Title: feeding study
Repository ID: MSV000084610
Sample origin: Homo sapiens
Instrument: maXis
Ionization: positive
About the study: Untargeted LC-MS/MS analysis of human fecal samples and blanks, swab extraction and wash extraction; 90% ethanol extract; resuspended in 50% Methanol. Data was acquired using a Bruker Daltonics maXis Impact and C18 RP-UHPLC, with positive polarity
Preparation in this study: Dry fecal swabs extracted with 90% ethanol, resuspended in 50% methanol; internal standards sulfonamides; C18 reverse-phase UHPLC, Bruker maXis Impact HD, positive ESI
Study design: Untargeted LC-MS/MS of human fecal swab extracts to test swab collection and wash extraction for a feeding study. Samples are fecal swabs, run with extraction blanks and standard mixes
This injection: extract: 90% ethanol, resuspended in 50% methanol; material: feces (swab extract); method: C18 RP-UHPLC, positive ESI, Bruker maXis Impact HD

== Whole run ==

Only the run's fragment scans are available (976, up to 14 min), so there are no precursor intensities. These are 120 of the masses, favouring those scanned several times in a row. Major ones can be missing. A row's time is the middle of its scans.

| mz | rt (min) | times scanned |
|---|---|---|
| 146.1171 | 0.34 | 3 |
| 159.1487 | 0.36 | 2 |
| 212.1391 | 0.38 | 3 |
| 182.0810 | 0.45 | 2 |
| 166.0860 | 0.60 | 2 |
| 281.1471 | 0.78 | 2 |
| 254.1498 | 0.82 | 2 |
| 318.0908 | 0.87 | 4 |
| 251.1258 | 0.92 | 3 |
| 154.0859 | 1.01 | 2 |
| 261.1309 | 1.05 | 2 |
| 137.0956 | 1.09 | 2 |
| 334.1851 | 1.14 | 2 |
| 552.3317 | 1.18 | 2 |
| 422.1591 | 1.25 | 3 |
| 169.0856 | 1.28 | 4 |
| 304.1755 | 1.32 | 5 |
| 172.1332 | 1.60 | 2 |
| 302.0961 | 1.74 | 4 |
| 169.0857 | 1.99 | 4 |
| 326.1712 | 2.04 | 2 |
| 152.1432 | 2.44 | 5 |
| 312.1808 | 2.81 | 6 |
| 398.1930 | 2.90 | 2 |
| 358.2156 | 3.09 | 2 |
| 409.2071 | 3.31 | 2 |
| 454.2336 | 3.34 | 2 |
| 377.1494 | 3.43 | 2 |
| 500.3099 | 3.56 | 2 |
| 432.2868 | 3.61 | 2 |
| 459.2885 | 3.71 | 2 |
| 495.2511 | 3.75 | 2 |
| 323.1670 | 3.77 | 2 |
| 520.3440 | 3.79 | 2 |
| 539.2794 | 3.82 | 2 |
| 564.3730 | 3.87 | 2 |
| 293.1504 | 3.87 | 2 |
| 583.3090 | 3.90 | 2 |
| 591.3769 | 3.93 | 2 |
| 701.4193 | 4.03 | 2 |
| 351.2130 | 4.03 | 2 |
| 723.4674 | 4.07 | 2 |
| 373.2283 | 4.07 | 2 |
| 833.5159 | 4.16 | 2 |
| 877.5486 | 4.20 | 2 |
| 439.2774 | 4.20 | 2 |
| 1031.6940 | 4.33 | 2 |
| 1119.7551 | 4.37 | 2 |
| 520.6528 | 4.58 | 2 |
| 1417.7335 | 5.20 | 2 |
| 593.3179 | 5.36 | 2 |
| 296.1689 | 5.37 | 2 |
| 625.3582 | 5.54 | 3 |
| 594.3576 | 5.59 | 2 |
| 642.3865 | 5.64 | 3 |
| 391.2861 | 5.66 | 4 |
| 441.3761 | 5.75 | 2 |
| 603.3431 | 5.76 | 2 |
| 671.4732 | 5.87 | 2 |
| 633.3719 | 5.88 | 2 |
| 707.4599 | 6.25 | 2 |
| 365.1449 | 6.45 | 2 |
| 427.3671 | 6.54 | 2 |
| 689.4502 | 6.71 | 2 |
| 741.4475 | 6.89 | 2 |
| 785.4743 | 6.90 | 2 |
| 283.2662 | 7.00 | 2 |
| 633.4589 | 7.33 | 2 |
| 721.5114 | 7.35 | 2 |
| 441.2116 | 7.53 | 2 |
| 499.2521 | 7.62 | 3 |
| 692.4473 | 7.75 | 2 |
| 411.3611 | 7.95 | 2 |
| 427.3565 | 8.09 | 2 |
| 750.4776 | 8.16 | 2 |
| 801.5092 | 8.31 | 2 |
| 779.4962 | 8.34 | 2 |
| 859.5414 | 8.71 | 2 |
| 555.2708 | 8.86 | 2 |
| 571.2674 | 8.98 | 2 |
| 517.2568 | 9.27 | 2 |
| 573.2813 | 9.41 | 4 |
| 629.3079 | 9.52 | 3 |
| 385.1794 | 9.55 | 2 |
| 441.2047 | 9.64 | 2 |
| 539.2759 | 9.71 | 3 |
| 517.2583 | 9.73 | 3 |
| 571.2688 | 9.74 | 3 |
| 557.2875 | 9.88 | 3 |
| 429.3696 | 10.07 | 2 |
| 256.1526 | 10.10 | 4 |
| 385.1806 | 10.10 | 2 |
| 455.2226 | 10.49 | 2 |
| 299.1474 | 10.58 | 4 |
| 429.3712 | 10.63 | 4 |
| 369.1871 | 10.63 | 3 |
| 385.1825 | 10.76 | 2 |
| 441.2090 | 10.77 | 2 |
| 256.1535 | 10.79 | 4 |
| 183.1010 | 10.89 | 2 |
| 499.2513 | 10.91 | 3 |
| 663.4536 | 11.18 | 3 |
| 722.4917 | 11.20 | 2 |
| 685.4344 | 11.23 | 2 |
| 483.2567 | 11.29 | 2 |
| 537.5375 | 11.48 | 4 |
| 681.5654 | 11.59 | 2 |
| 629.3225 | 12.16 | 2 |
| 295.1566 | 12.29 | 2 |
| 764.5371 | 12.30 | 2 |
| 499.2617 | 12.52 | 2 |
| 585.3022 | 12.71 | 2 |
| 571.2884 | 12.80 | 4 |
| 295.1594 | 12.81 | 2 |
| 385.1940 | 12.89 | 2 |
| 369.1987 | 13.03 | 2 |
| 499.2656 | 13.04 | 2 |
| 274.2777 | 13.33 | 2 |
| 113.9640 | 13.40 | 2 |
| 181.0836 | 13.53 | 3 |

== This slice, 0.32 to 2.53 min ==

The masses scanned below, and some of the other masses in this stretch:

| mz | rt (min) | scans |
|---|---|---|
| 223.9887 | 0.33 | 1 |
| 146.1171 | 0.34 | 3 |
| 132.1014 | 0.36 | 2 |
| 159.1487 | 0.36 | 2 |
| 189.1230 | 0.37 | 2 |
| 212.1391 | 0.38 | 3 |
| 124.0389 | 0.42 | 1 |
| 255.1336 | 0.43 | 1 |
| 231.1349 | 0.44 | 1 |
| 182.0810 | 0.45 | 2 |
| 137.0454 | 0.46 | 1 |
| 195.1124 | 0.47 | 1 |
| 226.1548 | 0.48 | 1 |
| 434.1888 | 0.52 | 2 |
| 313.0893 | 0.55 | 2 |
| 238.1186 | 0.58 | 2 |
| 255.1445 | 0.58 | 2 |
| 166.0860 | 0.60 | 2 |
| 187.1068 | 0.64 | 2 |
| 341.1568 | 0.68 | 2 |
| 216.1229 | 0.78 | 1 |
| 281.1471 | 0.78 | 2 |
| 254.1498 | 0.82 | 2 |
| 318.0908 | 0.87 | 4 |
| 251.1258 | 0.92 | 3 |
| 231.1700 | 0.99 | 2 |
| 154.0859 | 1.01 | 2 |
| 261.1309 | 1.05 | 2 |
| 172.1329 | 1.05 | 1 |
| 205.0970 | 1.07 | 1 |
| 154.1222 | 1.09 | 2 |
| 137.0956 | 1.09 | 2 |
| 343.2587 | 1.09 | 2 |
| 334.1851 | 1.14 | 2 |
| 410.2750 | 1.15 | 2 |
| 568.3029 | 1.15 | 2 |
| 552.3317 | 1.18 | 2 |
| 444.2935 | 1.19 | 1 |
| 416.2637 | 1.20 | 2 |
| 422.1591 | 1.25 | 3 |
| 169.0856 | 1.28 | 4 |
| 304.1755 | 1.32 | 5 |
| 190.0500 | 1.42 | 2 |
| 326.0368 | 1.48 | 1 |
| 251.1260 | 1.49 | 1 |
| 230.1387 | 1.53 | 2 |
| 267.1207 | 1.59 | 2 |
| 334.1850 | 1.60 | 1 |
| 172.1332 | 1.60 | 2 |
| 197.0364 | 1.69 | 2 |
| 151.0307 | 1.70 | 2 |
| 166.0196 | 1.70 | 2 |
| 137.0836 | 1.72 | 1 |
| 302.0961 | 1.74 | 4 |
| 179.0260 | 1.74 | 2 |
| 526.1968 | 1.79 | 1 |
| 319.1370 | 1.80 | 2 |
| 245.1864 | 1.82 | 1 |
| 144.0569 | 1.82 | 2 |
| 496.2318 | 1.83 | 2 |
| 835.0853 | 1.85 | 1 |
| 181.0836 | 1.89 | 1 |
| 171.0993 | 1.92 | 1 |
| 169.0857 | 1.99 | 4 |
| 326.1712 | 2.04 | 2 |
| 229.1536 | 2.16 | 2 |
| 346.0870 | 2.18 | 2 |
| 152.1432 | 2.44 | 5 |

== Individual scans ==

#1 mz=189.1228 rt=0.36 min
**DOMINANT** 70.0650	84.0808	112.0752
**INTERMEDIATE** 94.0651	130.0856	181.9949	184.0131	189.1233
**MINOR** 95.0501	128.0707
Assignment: Ion C8H17N2O3+, likely [M+H]+ of C8H16N2O3; structure open. Estimated probability 0.82.
Annotated peaks: m/z 70.0650 C4H8N+ loss of C4H9NO3; m/z 84.0808 C5H10N+ loss of C3H7NO3; m/z 94.0651 C6H8N+; m/z 95.0501 C6H7O+; m/z 112.0752 C6H10NO+ loss of C2H7NO2; m/z 128.0707 C6H10NO2+ loss of C2H7NO; m/z 130.0856 C6H12NO2+ loss of C2H5NO; m/z 189.1233 precursor
Chance of each structure for C8H16N2O3 [M+H]+: N-alpha-acetyllysine, CC(=O)NC(CCCCN)C(=O)O: 0.06; CC(=O)NCCCC(N)CC(=O)O: 0.05; not listed: 0.89

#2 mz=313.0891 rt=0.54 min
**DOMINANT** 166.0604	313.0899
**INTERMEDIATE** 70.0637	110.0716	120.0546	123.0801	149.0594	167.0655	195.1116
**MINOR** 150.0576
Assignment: No annotation.

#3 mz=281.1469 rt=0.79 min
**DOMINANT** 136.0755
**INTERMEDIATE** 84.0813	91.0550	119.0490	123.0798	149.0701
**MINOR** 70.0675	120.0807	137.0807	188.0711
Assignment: Likely Tyrosyl-Valine, CC(C)C(NC(=O)C(N)Cc1ccc(O)cc1)C(=O)O or a close isomer (C14H20N2O4, [M+H]+). A better scan would help confirm this. Estimated probability 0.75.
Annotated peaks: m/z 84.0813 C5H10N+ loss of C9H11NO4; m/z 91.0550 C7H7+ loss of C7H14N2O4; m/z 119.0490 C8H7O+ loss of C6H14N2O3; m/z 120.0807 C8H10N+ loss of C6H11NO4; m/z 136.0755 C8H10NO+ loss of C6H11NO3; m/z 149.0701 C8H9N2O+ loss of C6H12O3; m/z 188.0711 C11H10NO2+

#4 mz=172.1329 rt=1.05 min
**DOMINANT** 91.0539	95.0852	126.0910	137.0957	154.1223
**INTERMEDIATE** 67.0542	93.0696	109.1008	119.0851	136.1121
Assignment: Formula C9H17NO2, ion [M+H]+. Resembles gabapentin (NCC1(CC(=O)O)CCCCC1) but not peak for peak; possibly an isomer.
Annotated peaks: m/z 67.0542 C5H7+ loss of C4H11NO2; m/z 91.0539 C7H7+; m/z 93.0696 C7H9+; m/z 95.0852 C7H11+ loss of C2H7NO2; m/z 109.1008 C8H13+ loss of CH5NO2; m/z 119.0851 C9H11+ loss of 2 H2O + NH3; m/z 136.1121 C9H14N+ loss of 2 H2O; m/z 137.0957 C9H13O+ loss of H2O + NH3; m/z 154.1223 C9H16NO+ loss of H2O

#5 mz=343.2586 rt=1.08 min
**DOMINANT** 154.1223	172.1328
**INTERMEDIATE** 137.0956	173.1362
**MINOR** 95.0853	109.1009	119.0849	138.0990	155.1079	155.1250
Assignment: Comes out with scan 4, and together they fit one molecule, C9H17NO2, as [M+H]+ there and [2M+H]+ here. So this ion is probably C18H35N2O4+.
Annotated peaks: m/z 137.0956 C9H13O+; m/z 154.1223 C9H16NO+ loss of C9H19NO3; m/z 172.1328 C9H18NO2+ loss of C9H17NO2

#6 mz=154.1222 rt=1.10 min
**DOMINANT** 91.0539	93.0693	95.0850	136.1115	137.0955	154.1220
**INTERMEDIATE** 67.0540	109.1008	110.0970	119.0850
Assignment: Appears at about the same time as scan 4, and the two masses fit one molecule, C9H17NO2, as [M+H]+ there and [M+H-H2O]+ here. That would make the ion C9H16NO+.
Annotated peaks: m/z 67.0540 C5H7+ loss of C4H9NO; m/z 91.0539 C7H7+; m/z 93.0693 C7H9+ loss of C2H7NO; m/z 95.0850 C7H11+ loss of C2H5NO; m/z 109.1008 C8H13+ loss of CH3NO; m/z 110.0970 C7H12N+ loss of C2H4O; m/z 119.0850 C9H11+ loss of H2O + NH3; m/z 136.1115 C9H14N+ loss of H2O; m/z 137.0955 C9H13O+ loss of NH3; m/z 154.1220 precursor

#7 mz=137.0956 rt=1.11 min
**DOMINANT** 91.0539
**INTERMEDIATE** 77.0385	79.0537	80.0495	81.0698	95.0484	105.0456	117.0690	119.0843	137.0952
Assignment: Best ion formula, uncertain: C9H13O+. Possibly formed in the source. Estimated probability 0.90.
Annotated peaks: m/z 77.0385 C6H5+ loss of C3H8O; m/z 79.0537 C6H7+ loss of C3H6O; m/z 81.0698 C6H9+ loss of C3H4O; m/z 91.0539 C7H7+ loss of C2H6O; m/z 95.0484 C6H7O+ loss of C3H6; m/z 119.0843 C9H11+ loss of H2O; m/z 137.0952 precursor

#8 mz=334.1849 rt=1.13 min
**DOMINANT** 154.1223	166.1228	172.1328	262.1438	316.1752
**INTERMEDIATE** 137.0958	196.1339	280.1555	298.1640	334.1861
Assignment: Ion C15H28NO7+, likely [M+H]+ of C15H27NO7; structure open. Estimated probability 0.89.
Annotated peaks: m/z 137.0958 C9H13O+ loss of C6H15NO6; m/z 154.1223 C9H16NO+ loss of C6H12O6; m/z 166.1228 C10H16NO+ loss of C5H12O6; m/z 172.1328 C9H18NO2+ loss of C6H10O5; m/z 196.1339 C11H18NO2+ loss of C4H10O5; m/z 262.1438 C15H20NO3+; m/z 280.1555 C15H22NO4+ loss of 3 H2O; m/z 298.1640 C15H24NO5+ loss of 2 H2O; m/z 316.1752 C15H26NO6+ loss of H2O; m/z 334.1861 precursor

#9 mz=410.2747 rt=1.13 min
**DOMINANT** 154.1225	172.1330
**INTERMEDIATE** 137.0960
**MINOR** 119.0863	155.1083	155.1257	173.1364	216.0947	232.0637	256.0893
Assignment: Formula candidates: C19H40NO8+, score 0.67. Under C19H40NO8+: fragment formulas: 172.1330 C9H18NO2+, 154.1225 C9H16NO+, 137.0960 C9H13O+.

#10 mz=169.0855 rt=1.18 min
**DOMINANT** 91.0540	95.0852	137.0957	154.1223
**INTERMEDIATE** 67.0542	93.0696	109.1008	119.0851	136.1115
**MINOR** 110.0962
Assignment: Ion formula C9H13O3+; adduct and structure open. Estimated probability 1.00.
Annotated peaks: m/z 67.0542 C5H7+ loss of C4H6O3; m/z 91.0540 C7H7+ loss of C2H6O3; m/z 93.0696 C7H9+ loss of C2H4O3; m/z 95.0852 C7H11+ loss of C2H2O3

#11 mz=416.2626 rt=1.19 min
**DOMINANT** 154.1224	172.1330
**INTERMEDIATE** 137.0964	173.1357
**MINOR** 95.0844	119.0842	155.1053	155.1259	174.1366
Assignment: Best ion formula, uncertain: C21H38NO7+. Estimated probability 0.70.
Annotated peaks: m/z 137.0964 C9H13O+; m/z 154.1224 C9H16NO+; m/z 172.1330 C9H18NO2+

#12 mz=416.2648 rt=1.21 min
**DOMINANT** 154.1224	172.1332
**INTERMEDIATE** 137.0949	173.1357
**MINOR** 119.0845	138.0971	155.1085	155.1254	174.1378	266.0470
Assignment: Best ion formula, uncertain: C21H38NO7+. Estimated probability 0.70.
Annotated peaks: m/z 137.0949 C9H13O+; m/z 154.1224 C9H16NO+; m/z 172.1332 C9H18NO2+

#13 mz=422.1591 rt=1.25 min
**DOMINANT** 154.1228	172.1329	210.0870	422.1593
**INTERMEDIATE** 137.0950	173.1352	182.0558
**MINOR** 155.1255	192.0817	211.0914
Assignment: Best ion formula, uncertain: C19H25ClN5O4+. Estimated probability 0.60.
Annotated peaks: m/z 137.0950 C9H13O+; m/z 154.1228 C9H16NO+; m/z 172.1329 C9H18NO2+; m/z 182.0558 C7H8N3O3+; m/z 192.0817 C14H10N+; m/z 422.1593 precursor
Chance of each structure for C19H24ClN5O4 [M+H]+: O=c1n(CCCN2CCN(c3ccc(O)c(Cl)c3)CC2)nc2n1C=CC(O)C2O: 0.31; not listed: 0.69

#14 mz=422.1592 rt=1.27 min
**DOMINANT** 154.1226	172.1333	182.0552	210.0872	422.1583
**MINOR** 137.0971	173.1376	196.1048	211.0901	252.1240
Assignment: Best ion formula, uncertain: C19H25ClN5O4+. Estimated probability 0.60.
Annotated peaks: m/z 154.1226 C9H16NO+; m/z 172.1333 C9H18NO2+; m/z 182.0552 C7H8N3O3+; m/z 422.1583 precursor
Chance of each structure for C19H24ClN5O4 [M+H]+: O=c1n(CCCN2CCN(c3ccc(O)c(Cl)c3)CC2)nc2n1C=CC(O)C2O: 0.31; not listed: 0.69

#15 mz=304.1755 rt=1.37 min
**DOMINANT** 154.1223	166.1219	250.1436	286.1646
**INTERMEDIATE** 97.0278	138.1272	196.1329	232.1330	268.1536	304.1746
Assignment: Ion C14H26NO6+, likely [M+H]+ of C14H25NO6; structure open. Estimated probability 0.98.
Annotated peaks: m/z 97.0278 C5H5O2+; m/z 138.1272 C9H16N+ loss of C5H10O6; m/z 154.1223 C9H16NO+ loss of C5H10O5; m/z 166.1219 C10H16NO+ loss of C4H10O5; m/z 196.1329 C11H18NO2+ loss of C3H8O4; m/z 232.1330 C14H18NO2+; m/z 250.1436 C14H20NO3+ loss of 3 H2O; m/z 268.1536 C14H22NO4+ loss of 2 H2O; m/z 286.1646 C14H24NO5+ loss of H2O; m/z 304.1746 precursor
Chance of each structure for C14H25NO6 [M+H]+: O=C(O)CC1(CNCC2(O)OCC(O)C2O)CCCCC1 (in silico): 0.14; CC(C)CC1CC(=O)N(CC2(O)OCC(O)C(O)C2O)C1: 0.03; not listed: 0.83

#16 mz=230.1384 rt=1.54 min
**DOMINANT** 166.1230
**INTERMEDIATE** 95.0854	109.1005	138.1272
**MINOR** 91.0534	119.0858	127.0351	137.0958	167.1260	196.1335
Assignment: Ion C11H20NO4+, likely [M+H]+ of C11H19NO4; structure open. Estimated probability 0.95.
Annotated peaks: m/z 91.0534 C7H7+; m/z 95.0854 C7H11+ loss of C4H9NO4; m/z 109.1005 C8H13+ loss of C3H7NO4; m/z 119.0858 C9H11+; m/z 137.0958 C9H13O+ loss of C2H7NO3; m/z 138.1272 C9H16N+ loss of C2H4O4; m/z 166.1230 C10H16NO+ loss of CH2O2 + H2O
Chance of each structure for C11H19NO4 [M+H]+: O=C(O)CNCC1(CC(=O)O)CCCCC1 (in silico): 0.17; not listed: 0.83

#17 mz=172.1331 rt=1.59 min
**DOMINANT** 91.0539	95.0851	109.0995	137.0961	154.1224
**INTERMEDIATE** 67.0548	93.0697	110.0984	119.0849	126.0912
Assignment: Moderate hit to gabapentin, NCC1(CC(=O)O)CCCCC1; C9H17NO2 as [M+H]+. The formula is firmer than the structure.
Annotated peaks: m/z 67.0548 C5H7+ loss of C4H11NO2; m/z 91.0539 C7H7+; m/z 93.0697 C7H9+; m/z 95.0851 C7H11+ loss of C2H7NO2; m/z 119.0849 C9H11+ loss of 2 H2O + NH3; m/z 137.0961 C9H13O+ loss of H2O + NH3; m/z 154.1224 C9H16NO+ loss of H2O

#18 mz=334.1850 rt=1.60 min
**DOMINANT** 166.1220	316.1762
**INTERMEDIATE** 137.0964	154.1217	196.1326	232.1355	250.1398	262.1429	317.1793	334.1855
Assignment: Ion C15H28NO7+, likely [M+H]+ of C15H27NO7; structure open. Estimated probability 0.87.
Annotated peaks: m/z 137.0964 C9H13O+ loss of C6H15NO6; m/z 154.1217 C9H16NO+ loss of C6H12O6; m/z 166.1220 C10H16NO+ loss of C5H12O6; m/z 196.1326 C11H18NO2+ loss of C4H10O5; m/z 262.1429 C15H20NO3+; m/z 316.1762 C15H26NO6+ loss of H2O; m/z 334.1855 precursor

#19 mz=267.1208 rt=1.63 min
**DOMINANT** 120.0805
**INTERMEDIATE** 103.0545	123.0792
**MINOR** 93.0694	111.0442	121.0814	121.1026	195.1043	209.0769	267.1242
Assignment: Small ions: 120.0805 C8H10N+, 103.0545 C8H7+. Often a marker: 120.0805 (phenylalanine immonium); isomers are possible.

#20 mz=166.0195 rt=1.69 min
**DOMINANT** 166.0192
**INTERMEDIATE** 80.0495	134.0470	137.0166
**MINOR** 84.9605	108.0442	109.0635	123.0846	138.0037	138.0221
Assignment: Unassigned.

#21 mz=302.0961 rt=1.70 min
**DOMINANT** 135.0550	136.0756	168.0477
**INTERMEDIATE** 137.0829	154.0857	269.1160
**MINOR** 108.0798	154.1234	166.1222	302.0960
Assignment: Tentatively Cc1c[nH]c(CSc2nc3ccc(O)cc3[nH]2)c(C)c1=O (C15H15N3O2S, [M+H]+). Estimated probability 0.56. Likely class: Benzimidazoles.
Annotated peaks: m/z 108.0798 C7H10N+ loss of C8H6N2O2S; m/z 135.0550 C7H7N2O+ loss of C8H9NOS; m/z 136.0756 C8H10NO+ loss of C7H6N2OS; m/z 137.0829 C8H11NO+•; m/z 154.0857 C8H12NO2+ loss of C7H4N2S; m/z 168.0477 C8H10NOS+ loss of C7H6N2O; m/z 269.1160 C15H15N3O2+•; m/z 302.0960 precursor
Chance of each structure for C15H15N3O2S [M+H]+: Cc1c[nH]c(CSc2nc3ccc(O)cc3[nH]2)c(C)c1=O: 0.56; COc1ccnc(CSc2nc3c(O)cccc3[nH]2)c1C (in silico): 0.04; not listed: 0.40

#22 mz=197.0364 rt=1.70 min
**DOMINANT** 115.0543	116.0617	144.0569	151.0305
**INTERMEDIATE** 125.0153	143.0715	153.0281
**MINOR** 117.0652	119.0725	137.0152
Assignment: Ion C10H10ClO2+, likely [M+H]+ of C10H9ClO2; structure open. Estimated probability 0.98.
Annotated peaks: m/z 115.0543 C9H7+ loss of CH3ClO2; m/z 116.0617 C9H8+•; m/z 125.0153 C7H6Cl+ loss of C3H4O2; m/z 137.0152 C8H6Cl+ loss of C2H4O2; m/z 144.0569 C10H8O+•; m/z 151.0305 C9H8Cl+ loss of CH2O2

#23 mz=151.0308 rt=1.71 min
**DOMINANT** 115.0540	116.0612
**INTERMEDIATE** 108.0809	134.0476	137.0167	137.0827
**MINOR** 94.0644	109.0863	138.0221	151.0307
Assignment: Ion formula C9H8Cl+; adduct and structure open. Possibly formed in the source. Estimated probability 0.92.
Annotated peaks: m/z 115.0540 C9H7+ loss of HCl; m/z 116.0612 C9H8+•; m/z 151.0307 precursor

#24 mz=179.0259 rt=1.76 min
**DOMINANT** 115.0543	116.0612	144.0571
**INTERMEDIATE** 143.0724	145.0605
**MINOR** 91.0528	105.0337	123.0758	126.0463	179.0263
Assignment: Elutes with scan 22, and together they fit one molecule, C10H9ClO2, as [M+H]+ there and [M+H-H2O]+ here. The ion is then C10H8ClO+.
Annotated peaks: m/z 105.0337 C7H5O+ loss of C3H3Cl; m/z 115.0543 C9H7+ loss of CHClO; m/z 116.0612 C9H8+•; m/z 144.0571 C10H8O+•; m/z 179.0263 precursor
Chance of each structure for C10H7ClO [M+H]+: 4-chloronaphthalen-1-ol, Oc1ccc(Cl)c2ccccc12: 0.07; 2-Chloro-6-naphthol, Oc1ccc2cc(Cl)ccc2c1: 0.04; not listed: 0.89

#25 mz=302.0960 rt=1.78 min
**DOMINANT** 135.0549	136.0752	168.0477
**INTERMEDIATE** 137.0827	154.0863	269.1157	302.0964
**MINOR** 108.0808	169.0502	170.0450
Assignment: Tentatively Cc1c[nH]c(CSc2nc3ccc(O)cc3[nH]2)c(C)c1=O (C15H15N3O2S, [M+H]+). Estimated probability 0.57. Likely class: Benzimidazoles.
Annotated peaks: m/z 108.0808 C7H10N+ loss of C8H6N2O2S; m/z 135.0549 C7H7N2O+ loss of C8H9NOS; m/z 136.0752 C8H10NO+ loss of C7H6N2OS; m/z 137.0827 C8H11NO+•; m/z 154.0863 C8H12NO2+ loss of C7H4N2S; m/z 168.0477 C8H10NOS+ loss of C7H6N2O; m/z 269.1157 C15H15N3O2+•; m/z 302.0964 precursor
Chance of each structure for C15H15N3O2S [M+H]+: Cc1c[nH]c(CSc2nc3ccc(O)cc3[nH]2)c(C)c1=O: 0.57; COc1ccnc(CSc2nc3c(O)cccc3[nH]2)c1C (in silico): 0.04; not listed: 0.39

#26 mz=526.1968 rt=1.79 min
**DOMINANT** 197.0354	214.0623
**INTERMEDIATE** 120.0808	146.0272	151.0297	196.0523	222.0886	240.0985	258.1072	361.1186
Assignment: Formula candidates: C30H28N3O6+, score 0.19. Small ions: 120.0808 C8H10N+. Often a marker: 120.0808 (phenylalanine immonium); isomers are possible.

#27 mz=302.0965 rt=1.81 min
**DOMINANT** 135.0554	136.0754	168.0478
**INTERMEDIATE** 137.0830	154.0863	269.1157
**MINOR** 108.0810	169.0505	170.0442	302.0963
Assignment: Tentatively Cc1c[nH]c(CSc2nc3ccc(O)cc3[nH]2)c(C)c1=O (C15H15N3O2S, [M+H]+). Estimated probability 0.57.
Annotated peaks: m/z 108.0810 C7H10N+ loss of C8H6N2O2S; m/z 135.0554 C7H7N2O+ loss of C8H9NOS; m/z 136.0754 C8H10NO+ loss of C7H6N2OS; m/z 137.0830 C8H11NO+•; m/z 154.0863 C8H12NO2+ loss of C7H4N2S; m/z 168.0478 C8H10NOS+ loss of C7H6N2O; m/z 269.1157 C15H15N3O2+•; m/z 302.0963 precursor
Chance of each structure for C15H15N3O2S [M+H]+: Cc1c[nH]c(CSc2nc3ccc(O)cc3[nH]2)c(C)c1=O: 0.57; COc1ccnc(CSc2nc3c(O)cccc3[nH]2)c1C (in silico): 0.04; not listed: 0.39

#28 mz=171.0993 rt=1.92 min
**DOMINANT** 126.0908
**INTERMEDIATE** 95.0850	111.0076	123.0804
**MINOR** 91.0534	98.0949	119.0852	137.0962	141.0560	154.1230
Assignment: Small ions: 95.0850 C7H11+.

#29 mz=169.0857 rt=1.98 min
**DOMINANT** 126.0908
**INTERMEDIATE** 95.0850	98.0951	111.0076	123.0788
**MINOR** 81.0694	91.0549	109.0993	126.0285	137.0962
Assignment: Ion C9H13O3+, likely [M+H]+ of C9H12O3; structure open. Much of the strong signal is not assigned to this ion.

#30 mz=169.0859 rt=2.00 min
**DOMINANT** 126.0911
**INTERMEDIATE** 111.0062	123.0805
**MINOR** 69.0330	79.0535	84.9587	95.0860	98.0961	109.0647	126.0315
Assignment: Ion C9H13O3+, likely [M+H]+ of C9H12O3; structure open. Much of the strong signal is not assigned to this ion.

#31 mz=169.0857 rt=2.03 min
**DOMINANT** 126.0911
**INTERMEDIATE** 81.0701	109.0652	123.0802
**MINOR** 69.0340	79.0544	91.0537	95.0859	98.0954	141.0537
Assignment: Ion C9H13O3+, likely [M+H]+ of C9H12O3; structure open. Much of the strong signal is not assigned to this ion.

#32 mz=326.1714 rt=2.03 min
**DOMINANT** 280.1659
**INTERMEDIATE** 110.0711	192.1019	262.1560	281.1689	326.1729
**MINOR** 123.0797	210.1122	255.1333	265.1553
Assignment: Ion C15H24N3O5+, likely [M+H]+ of C15H23N3O5; structure open. Estimated probability 0.78.
Annotated peaks: m/z 110.0711 C5H8N3+; m/z 192.1019 C11H14NO2+ loss of C4H10N2O3; m/z 210.1122 C11H16NO3+ loss of C4H8N2O2; m/z 255.1333 C12H19N2O4+ loss of C3H5NO; m/z 262.1560 C14H20N3O2+ loss of CH2O2 + H2O; m/z 265.1553 C14H21N2O3+ loss of CH3NO2; m/z 280.1659 C14H22N3O3+ loss of CH2O2; m/z 326.1729 precursor
Chance of each structure for C15H23N3O5 [M+H]+: O=C(O)CCCCCCCC(=O)NC(Cc1cnc[nH]1)C(=O)O (in silico): 0.20; not listed: 0.80

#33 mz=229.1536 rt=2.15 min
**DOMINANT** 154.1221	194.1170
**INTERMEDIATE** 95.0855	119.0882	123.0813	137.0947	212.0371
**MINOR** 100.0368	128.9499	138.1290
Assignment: Ion C11H21N2O3+, likely [M+H]+ of C11H20N2O3; structure open. Estimated probability 0.89. Likely class: Carboxylic acids and derivatives.
Annotated peaks: m/z 95.0855 C7H11+ loss of C4H10N2O3; m/z 137.0947 C9H13O+ loss of C2H8N2O2; m/z 154.1221 C9H16NO+ loss of C2H5NO2; m/z 194.1170 C11H16NO2+ loss of H2O + NH3
Chance of each structure for C11H20N2O3 [M+H]+: 2-[1-[[(2-aminoacetyl)amino]methyl]cyclohexyl]acetic acid, NCC(=O)NCC1(CC(=O)O)CCCCC1: 0.27; not listed: 0.73

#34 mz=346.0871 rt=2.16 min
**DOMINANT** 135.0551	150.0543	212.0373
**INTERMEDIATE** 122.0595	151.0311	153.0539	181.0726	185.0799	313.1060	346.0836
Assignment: Ion C16H16N3O4S+, likely [M+H]+ of C16H15N3O4S; structure open. Estimated probability 0.89. Likely class: Benzimidazoles.
Annotated peaks: m/z 122.0595 C7H8NO+; m/z 135.0551 C7H7N2O+; m/z 150.0543 C8H8NO2+ loss of C8H8N2O2S; m/z 151.0311 C7H7N2S+ loss of C9H9NO4; m/z 153.0539 C8H9O3+ loss of C8H7N3OS; m/z 181.0726 C9H11NO3+•; m/z 212.0373 C9H10NO3S+ loss of C7H6N2O; m/z 313.1060 C16H15N3O4+•; m/z 346.0836 precursor

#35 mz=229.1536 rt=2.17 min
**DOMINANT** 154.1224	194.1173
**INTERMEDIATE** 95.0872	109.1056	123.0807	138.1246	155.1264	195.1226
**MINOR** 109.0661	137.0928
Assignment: Ion C11H21N2O3+, likely [M+H]+ of C11H20N2O3; structure open. Estimated probability 0.90.
Annotated peaks: m/z 137.0928 C4H13N2O3+ loss of C7H8; m/z 154.1224 C9H16NO+ loss of C2H5NO2; m/z 194.1173 C11H16NO2+ loss of H2O + NH3
Chance of each structure for C11H20N2O3 [M+H]+: 2-[1-[[(2-aminoacetyl)amino]methyl]cyclohexyl]acetic acid, NCC(=O)NCC1(CC(=O)O)CCCCC1: 0.27; not listed: 0.73

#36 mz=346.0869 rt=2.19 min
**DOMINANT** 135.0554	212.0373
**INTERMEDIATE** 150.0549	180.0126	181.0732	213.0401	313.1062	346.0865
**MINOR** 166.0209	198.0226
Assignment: Ion C16H16N3O4S+, likely [M+H]+ of C16H15N3O4S; structure open. Estimated probability 0.96.
Annotated peaks: m/z 135.0554 C7H7N2O+; m/z 150.0549 C8H8NO2+ loss of C8H8N2O2S; m/z 181.0732 C9H11NO3+•; m/z 198.0226 C8H8NO3S+ loss of C8H8N2O; m/z 212.0373 C9H10NO3S+ loss of C7H6N2O; m/z 313.1062 C16H15N3O4+•; m/z 346.0865 precursor
Chance of each structure for C16H15N3O4S [M+H]+: COc1c(C(=O)O)cnc(CSc2nc3ccc(O)cc3[nH]2)c1C (in silico): 0.19; not listed: 0.81

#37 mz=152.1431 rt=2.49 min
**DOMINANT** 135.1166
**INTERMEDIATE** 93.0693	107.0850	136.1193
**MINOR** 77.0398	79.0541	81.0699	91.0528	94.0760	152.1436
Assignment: Ion formula C10H18N+; adduct and structure open. Estimated probability 1.00. Likely class: Organonitrogen compounds.
Annotated peaks: m/z 79.0541 C6H7+ loss of C4H11N; m/z 93.0693 C7H9+ loss of C3H9N; m/z 107.0850 C8H11+ loss of C2H7N; m/z 135.1166 C10H15+ loss of NH3; m/z 152.1436 precursor

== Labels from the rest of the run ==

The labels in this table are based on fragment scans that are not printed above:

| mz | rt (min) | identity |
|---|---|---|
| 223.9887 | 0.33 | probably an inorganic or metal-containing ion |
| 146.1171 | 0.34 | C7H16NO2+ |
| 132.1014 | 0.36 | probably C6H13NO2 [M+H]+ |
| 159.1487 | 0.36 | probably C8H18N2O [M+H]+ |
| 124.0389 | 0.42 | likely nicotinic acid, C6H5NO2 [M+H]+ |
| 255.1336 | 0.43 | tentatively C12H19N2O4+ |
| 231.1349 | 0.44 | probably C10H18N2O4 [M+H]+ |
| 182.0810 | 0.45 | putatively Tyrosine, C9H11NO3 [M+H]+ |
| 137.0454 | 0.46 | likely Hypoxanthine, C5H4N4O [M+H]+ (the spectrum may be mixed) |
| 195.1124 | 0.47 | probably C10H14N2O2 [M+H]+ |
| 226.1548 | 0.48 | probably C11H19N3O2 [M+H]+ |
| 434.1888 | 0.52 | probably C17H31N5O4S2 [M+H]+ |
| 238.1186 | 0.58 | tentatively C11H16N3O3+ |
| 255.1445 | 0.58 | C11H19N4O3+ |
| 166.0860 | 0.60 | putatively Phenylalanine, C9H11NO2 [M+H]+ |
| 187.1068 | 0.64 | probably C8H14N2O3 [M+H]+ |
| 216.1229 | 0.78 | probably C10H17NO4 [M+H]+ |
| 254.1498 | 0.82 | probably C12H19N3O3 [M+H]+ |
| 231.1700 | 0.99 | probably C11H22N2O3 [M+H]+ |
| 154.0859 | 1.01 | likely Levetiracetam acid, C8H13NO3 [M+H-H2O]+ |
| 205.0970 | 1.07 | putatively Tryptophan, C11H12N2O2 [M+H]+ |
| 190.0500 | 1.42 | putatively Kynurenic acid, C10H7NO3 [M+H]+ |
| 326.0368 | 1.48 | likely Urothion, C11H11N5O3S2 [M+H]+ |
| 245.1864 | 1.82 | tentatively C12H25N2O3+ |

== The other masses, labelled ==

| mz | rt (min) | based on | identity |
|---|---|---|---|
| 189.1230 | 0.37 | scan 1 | probably C8H16N2O3 [M+H]+ |
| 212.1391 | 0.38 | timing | probably [M+NH4]+ of the molecule that gives 195.1124 (C10H14N2O2) |
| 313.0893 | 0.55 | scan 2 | unassigned |
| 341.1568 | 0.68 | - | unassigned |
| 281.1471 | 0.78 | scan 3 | likely Tyrosyl-Valine or an isomer, C14H20N2O4 [M+H]+ |
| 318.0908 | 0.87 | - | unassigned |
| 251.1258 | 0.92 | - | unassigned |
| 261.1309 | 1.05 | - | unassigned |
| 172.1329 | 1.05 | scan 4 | tentatively gabapentin or an isomer, C9H17NO2 [M+H]+ |
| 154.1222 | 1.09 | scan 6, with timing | probably [M+H-H2O]+ of the molecule that gives 172.1329 (tentatively gabapentin or an isomer) |
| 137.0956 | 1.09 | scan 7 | tentatively C9H13O+ |
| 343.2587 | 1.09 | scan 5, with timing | probably [2M+H]+ of the molecule that gives 172.1329 (tentatively gabapentin or an isomer) |
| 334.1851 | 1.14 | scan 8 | probably C15H27NO7 [M+H]+ |
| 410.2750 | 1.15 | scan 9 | unassigned |
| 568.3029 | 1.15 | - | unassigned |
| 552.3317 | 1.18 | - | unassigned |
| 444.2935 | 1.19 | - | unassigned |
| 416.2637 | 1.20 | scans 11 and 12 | tentatively C21H38NO7+ |
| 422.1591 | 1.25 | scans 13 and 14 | tentatively C19H25ClN5O4+ |
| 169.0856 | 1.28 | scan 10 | C9H13O3+ |
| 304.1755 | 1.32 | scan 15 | probably C14H25NO6 [M+H]+ |
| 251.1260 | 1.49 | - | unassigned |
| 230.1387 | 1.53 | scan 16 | probably C11H19NO4 [M+H]+ |
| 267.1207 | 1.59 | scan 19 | unassigned |
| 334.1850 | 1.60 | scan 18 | probably C15H27NO7 [M+H]+ |
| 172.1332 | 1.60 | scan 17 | tentatively gabapentin or an isomer, C9H17NO2 [M+H]+ |
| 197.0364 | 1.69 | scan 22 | probably C10H9ClO2 [M+H]+ |
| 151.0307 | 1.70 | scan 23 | probably C9H8Cl+ |
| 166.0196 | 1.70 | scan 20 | unassigned |
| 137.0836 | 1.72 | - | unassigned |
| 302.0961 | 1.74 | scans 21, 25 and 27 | tentatively Cc1c[nH]c(CSc2nc3ccc(O)cc3[nH]2)c(C)c1=O, C15H15N3O2S [M+H]+ |
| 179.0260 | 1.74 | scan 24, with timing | probably [M+H-H2O]+ of the molecule that gives 197.0364 (C10H9ClO2) |
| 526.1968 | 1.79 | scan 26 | unassigned |
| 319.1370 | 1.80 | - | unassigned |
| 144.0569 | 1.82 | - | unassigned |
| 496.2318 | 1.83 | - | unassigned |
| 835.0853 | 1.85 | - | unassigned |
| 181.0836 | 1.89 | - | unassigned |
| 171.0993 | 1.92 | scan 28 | unassigned |
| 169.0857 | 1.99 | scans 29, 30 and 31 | probably C9H12O3 [M+H]+ (the spectrum may be mixed) |
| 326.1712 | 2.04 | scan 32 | probably C15H23N3O5 [M+H]+ |
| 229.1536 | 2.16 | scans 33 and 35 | probably C11H20N2O3 [M+H]+ |
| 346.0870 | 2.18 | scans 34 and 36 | probably C16H15N3O4S [M+H]+ |
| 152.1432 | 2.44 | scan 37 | C10H18N+ |

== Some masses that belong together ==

- At 0.47 min, 2 masses probably come from one molecule, C10H14N2O2: 195.1124 [M+H]+ and 212.1391 [M+NH4]+.
- At 1.05 min, 3 masses probably come from one molecule, tentatively gabapentin or an isomer (C9H17NO2): 172.1329 [M+H]+, 154.1222 [M+H-H2O]+ and 343.2587 [2M+H]+.
- At 1.69 min, 2 masses probably come from one molecule, C10H9ClO2: 197.0364 [M+H]+ and 179.0260 [M+H-H2O]+.